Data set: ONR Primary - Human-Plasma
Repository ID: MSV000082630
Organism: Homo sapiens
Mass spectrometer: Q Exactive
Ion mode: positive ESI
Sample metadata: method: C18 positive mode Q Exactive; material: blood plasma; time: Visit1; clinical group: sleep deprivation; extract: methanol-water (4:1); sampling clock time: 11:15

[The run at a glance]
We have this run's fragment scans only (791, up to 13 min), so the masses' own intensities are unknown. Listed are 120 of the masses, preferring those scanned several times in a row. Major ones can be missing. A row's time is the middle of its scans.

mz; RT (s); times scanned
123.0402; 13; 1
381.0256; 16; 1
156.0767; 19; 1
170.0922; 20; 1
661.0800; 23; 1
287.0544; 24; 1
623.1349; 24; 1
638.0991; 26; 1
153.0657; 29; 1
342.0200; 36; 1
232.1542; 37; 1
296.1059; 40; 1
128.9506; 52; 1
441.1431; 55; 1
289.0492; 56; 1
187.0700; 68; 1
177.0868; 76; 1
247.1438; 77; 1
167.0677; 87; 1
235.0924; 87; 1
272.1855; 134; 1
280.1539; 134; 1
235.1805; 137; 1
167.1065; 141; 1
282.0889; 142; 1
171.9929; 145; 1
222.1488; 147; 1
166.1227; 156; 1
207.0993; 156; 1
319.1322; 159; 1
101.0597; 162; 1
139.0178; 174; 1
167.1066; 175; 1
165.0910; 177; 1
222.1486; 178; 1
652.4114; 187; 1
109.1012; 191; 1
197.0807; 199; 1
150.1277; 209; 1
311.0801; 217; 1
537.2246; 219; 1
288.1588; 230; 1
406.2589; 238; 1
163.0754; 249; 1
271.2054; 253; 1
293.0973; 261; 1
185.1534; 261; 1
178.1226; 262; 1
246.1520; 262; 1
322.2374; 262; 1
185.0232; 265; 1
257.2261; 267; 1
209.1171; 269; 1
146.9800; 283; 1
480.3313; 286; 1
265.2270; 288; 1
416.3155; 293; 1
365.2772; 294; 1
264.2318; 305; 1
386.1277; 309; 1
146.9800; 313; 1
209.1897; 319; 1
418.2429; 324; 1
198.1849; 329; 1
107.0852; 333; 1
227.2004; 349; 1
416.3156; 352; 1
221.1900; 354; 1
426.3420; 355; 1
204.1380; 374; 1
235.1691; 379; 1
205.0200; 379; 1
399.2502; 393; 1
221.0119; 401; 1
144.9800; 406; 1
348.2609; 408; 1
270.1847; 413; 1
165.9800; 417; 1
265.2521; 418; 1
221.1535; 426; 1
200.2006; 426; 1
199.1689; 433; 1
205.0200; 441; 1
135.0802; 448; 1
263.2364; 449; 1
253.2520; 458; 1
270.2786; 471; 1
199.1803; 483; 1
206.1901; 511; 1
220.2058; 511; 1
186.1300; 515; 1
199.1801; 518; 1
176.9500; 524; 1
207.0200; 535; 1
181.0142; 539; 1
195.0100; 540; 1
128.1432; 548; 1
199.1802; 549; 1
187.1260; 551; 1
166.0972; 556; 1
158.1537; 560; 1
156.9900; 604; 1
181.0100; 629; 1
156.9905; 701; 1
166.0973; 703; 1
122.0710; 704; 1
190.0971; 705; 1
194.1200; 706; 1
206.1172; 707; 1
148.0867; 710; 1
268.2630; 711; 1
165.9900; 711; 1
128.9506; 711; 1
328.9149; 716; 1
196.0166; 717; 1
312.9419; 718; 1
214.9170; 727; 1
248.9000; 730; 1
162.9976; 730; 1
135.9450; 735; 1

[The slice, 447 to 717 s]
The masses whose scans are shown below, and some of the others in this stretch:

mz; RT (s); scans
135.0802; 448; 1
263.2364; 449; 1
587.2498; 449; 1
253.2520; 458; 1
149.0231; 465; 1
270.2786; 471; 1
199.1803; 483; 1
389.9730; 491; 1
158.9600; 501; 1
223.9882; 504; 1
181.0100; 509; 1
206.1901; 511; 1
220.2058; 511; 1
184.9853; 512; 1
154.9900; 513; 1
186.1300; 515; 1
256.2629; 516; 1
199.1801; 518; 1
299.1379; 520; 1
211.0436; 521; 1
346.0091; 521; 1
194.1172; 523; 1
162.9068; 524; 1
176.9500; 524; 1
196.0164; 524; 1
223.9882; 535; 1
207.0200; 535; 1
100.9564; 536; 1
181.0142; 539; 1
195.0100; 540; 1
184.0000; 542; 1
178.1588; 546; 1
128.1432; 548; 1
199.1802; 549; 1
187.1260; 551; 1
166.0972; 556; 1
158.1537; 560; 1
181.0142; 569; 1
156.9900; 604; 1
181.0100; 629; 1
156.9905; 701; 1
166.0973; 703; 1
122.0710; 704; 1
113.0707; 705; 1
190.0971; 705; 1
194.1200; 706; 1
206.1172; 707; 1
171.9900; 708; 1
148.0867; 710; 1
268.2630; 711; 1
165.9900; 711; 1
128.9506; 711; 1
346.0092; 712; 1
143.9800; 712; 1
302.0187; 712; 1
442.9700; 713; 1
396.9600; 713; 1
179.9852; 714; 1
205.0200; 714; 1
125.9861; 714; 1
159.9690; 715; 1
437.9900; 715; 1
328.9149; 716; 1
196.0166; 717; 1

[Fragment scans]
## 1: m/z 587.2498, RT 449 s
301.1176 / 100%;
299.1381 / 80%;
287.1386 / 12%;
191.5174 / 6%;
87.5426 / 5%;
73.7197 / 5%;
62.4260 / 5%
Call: Composition C32H35N4O7+; not identified further. (p = 0.96).
Peak formulas, by exact mass:
- 287.1386: C16H19N2O3+
- 299.1381: C17H19N2O3+
- 301.1176: C16H17N2O4+

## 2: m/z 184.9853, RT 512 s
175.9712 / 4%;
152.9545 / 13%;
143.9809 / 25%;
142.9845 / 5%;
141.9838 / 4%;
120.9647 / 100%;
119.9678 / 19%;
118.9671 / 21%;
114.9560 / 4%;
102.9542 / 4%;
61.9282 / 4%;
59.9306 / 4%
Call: Reads as inorganic or metal-containing ion. (p = 0.80)

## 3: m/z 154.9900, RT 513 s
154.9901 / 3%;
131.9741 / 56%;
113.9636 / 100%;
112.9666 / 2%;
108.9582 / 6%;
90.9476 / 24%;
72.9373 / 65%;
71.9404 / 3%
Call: Reads as inorganic or metal-containing ion. (p = 0.80)

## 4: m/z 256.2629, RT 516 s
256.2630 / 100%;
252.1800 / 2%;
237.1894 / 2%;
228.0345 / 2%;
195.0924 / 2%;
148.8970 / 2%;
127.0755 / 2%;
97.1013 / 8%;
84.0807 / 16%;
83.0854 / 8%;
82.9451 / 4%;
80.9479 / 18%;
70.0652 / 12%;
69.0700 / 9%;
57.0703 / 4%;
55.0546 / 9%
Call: Composition C16H34NO+; not identified further. (p = 0.95).
Peak formulas, by exact mass:
- 55.0546: C4H7+
- 57.0703: C4H9+
- 69.0700: C5H9+
- 70.0652: C4H8N+
- 83.0854: C6H11+
- 84.0807: C5H10N+
- 97.1013: C7H13+
- 256.2630: C16H34NO+ (precursor)

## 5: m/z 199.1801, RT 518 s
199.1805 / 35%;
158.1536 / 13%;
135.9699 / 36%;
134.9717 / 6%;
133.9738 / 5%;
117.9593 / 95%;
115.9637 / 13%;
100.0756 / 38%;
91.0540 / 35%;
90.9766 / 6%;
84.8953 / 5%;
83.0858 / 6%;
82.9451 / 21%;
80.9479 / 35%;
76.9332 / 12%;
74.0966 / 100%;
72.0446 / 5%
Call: Ion C11H23N2O+, likely [M+H]+ of C11H22N2O; structure open.

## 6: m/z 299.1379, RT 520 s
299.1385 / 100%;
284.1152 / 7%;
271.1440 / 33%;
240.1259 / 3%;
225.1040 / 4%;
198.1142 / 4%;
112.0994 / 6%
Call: Tentative composition C17H19N2O3+. This scan alone may not settle the call. (p = 0.82).
Peak formulas, by exact mass:
- 198.1142: C13H14N2+•
- 271.1440: C16H19N2O2+ (loss of CO)
- 284.1152: C16H16N2O3+•
- 299.1385: C17H19N2O3+ (precursor)

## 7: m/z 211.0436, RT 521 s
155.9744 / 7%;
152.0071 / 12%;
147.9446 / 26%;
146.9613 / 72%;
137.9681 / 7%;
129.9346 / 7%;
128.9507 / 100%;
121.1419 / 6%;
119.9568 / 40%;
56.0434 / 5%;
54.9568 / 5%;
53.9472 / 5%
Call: Reads as inorganic or metal-containing ion. (p = 0.80)

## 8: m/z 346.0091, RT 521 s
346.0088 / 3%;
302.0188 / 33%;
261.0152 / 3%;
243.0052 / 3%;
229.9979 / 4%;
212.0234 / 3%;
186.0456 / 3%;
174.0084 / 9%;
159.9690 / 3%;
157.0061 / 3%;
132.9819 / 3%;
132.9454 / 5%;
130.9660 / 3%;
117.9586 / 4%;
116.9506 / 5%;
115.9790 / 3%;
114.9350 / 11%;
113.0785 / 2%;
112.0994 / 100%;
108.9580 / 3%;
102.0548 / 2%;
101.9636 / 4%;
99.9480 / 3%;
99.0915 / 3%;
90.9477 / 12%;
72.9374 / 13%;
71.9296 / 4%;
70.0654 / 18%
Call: Reads as iron adduct ion (FeC10H14N2O8+). (p = 0.67)

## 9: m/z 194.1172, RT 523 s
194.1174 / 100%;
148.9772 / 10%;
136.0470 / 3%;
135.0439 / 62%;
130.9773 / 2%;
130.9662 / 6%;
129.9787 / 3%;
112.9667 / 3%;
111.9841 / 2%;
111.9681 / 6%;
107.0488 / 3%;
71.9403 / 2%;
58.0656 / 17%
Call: Composition C11H16NO2+; not identified further. This scan alone may not settle the call. (p = 0.97).
Peak formulas, by exact mass:
- 58.0656: C3H8N+
- 107.0488: C7H7O+ (loss of C4H9NO)
- 135.0439: C8H7O2+ (loss of C3H9N)
- 194.1174: C11H16NO2+ (precursor)
Candidates for C11H16NO2 [M]+, with the chance of each:
- (4-carboxyphenyl)methyl-trimethylazanium, C[N+](C)(C)Cc1ccc(C(=O)O)cc1: 47%
- not listed: 53%

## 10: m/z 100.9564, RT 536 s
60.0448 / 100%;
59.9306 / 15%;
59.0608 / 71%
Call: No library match. No formula scored well.

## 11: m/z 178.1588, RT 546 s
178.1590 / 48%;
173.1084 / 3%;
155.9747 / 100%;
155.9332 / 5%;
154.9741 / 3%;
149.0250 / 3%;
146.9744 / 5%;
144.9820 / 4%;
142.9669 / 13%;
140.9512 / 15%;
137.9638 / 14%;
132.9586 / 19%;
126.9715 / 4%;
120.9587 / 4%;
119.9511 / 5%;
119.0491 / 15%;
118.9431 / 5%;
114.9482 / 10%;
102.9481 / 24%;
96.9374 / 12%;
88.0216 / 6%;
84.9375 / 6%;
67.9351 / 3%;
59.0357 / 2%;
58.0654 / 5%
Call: Tentative composition C12H20N+. This ion alone may not settle the call. Some main peaks are unassigned, so the spectrum may be mixed.

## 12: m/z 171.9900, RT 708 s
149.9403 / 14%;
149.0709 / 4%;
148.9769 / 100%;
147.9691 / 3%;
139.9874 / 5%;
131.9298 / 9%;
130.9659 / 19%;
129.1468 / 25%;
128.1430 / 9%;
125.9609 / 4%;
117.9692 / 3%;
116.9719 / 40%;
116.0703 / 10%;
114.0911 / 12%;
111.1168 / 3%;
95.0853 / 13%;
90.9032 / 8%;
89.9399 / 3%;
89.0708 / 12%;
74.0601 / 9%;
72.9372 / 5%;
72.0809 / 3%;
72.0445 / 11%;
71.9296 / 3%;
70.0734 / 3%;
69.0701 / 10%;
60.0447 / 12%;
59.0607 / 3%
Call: Reads as inorganic or metal-containing ion. (p = 0.80)

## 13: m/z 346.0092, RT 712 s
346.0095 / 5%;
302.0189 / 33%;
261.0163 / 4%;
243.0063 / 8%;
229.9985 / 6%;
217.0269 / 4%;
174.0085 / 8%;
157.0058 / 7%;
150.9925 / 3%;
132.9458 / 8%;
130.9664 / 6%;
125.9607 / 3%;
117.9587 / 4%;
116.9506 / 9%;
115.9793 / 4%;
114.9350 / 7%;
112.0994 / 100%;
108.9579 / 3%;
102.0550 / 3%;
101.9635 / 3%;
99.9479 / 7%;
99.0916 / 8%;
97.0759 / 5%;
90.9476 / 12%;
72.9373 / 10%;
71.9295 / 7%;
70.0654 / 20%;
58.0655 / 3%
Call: Reads as iron adduct ion (FeC10H14N2O8+). (p = 0.67)

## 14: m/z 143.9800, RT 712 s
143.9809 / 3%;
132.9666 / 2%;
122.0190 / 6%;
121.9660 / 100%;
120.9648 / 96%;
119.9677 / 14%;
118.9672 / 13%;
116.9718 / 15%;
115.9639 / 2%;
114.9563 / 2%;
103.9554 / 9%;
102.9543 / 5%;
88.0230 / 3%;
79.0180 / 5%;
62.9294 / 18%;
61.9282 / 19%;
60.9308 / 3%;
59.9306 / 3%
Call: Reads as inorganic or metal-containing ion. (p = 0.80)

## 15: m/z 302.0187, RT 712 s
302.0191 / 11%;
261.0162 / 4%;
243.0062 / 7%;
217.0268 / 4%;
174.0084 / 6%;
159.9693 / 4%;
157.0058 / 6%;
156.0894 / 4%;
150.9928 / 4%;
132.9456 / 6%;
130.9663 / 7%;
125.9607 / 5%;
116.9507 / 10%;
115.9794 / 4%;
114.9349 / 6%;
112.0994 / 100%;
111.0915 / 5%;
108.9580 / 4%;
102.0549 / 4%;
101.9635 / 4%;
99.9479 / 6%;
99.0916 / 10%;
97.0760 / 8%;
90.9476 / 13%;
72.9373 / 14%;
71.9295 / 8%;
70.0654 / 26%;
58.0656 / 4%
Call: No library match. No formula scored well. Small ions: 99.0916 C5H11N2+, 97.0760 C5H9N2+, 70.0654 C4H8N+. Often a marker: 70.0654 (proline immonium); isomers are possible.

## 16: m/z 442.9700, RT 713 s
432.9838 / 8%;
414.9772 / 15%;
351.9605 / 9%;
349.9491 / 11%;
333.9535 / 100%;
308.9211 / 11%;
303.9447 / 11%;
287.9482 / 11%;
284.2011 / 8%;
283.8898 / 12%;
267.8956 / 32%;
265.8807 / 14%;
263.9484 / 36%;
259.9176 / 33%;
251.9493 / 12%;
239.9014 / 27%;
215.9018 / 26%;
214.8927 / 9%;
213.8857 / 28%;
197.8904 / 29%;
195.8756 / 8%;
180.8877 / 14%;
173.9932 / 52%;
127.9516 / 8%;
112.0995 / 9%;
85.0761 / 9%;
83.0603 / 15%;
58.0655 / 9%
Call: Reads as inorganic or metal-containing ion. (p = 0.80)

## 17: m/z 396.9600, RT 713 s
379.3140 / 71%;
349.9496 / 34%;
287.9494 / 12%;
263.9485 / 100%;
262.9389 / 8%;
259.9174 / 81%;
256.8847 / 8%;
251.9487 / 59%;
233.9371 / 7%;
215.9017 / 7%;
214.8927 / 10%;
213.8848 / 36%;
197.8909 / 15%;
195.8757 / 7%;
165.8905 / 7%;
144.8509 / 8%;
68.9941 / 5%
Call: Reads as inorganic or metal-containing ion. (p = 0.80)

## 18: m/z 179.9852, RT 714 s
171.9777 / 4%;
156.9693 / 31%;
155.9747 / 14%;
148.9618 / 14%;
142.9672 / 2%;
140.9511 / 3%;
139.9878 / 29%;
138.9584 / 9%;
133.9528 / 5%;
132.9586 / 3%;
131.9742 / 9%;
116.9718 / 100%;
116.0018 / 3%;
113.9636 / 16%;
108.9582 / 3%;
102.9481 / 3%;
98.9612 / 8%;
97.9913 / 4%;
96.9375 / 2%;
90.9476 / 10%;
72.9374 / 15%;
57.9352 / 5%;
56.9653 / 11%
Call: Reads as iron adduct ion (FeC5H6N3O+). (p = 0.97)

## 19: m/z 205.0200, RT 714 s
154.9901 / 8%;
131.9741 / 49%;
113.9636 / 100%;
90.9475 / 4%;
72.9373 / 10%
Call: Reads as inorganic or metal-containing ion. (p = 0.80)

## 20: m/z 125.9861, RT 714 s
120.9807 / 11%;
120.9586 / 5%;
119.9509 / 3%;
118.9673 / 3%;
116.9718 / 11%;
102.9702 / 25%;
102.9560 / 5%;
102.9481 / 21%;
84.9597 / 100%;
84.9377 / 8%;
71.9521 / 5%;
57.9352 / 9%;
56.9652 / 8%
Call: Reads as inorganic or metal-containing ion. (p = 0.80)

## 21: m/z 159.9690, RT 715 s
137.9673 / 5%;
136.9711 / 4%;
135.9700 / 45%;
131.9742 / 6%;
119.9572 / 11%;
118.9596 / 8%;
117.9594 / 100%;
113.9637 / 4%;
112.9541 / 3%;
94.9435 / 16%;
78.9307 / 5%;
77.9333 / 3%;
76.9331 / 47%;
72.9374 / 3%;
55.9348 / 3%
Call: Reads as inorganic or metal-containing ion. (p = 0.80)

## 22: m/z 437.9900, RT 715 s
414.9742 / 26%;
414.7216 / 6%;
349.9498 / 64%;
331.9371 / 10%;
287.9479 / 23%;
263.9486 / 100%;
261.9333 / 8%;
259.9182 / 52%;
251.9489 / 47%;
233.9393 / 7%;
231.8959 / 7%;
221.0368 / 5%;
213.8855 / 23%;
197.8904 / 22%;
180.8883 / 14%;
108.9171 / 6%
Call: Reads as inorganic or metal-containing ion. (p = 0.80)

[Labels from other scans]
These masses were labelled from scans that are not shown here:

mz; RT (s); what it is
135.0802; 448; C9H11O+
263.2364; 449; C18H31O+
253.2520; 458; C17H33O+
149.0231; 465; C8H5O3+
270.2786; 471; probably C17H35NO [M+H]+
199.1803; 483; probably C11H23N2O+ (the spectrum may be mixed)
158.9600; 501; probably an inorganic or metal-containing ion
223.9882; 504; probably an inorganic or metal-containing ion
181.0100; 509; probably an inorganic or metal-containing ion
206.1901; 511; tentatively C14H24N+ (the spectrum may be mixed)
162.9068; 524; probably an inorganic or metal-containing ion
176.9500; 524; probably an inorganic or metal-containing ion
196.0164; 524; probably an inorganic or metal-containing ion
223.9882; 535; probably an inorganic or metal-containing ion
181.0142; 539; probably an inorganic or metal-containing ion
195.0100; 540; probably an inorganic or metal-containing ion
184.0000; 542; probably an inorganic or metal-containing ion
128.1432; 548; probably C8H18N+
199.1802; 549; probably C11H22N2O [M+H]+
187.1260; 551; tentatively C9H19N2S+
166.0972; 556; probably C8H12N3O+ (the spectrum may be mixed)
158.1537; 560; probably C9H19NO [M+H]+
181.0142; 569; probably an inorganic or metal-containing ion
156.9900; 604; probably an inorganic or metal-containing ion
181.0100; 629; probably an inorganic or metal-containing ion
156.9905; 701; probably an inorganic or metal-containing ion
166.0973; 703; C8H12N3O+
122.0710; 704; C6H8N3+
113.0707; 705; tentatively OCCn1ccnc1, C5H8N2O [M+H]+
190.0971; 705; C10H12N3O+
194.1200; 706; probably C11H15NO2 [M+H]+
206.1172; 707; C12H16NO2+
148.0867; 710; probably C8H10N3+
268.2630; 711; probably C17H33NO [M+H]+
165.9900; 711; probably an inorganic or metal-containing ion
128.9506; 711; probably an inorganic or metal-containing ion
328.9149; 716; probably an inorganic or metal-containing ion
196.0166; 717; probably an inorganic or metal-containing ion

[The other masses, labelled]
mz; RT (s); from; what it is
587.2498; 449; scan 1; C32H35N4O7+
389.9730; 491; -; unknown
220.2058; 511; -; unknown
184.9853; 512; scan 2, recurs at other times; probably an inorganic or metal-containing ion (perhaps background, or a peak's tail)
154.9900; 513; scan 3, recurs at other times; probably an inorganic or metal-containing ion (perhaps background, or a peak's tail)
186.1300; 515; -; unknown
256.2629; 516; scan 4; C16H34NO+
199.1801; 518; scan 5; probably C11H22N2O [M+H]+
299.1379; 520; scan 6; tentatively C17H19N2O3+
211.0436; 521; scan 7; probably an inorganic or metal-containing ion
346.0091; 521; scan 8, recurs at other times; probably an iron adduct ion (perhaps background, or a peak's tail)
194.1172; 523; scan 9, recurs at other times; probably C11H16NO2+ (perhaps background, or a peak's tail)
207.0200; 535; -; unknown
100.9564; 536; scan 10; unknown
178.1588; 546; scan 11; tentatively C12H20N+ (the spectrum may be mixed)
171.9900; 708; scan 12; probably an inorganic or metal-containing ion
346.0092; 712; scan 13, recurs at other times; probably an iron adduct ion (perhaps background, or a peak's tail)
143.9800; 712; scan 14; probably an inorganic or metal-containing ion
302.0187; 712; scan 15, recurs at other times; unknown (perhaps background, or a peak's tail)
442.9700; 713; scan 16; probably an inorganic or metal-containing ion
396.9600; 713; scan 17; probably an inorganic or metal-containing ion
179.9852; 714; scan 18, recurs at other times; probably an iron adduct ion (perhaps background, or a peak's tail)
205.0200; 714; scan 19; probably an inorganic or metal-containing ion
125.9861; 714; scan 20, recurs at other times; probably an inorganic or metal-containing ion (perhaps background, or a peak's tail)
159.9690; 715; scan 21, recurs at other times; probably an inorganic or metal-containing ion (perhaps background, or a peak's tail)
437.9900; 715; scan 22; probably an inorganic or metal-containing ion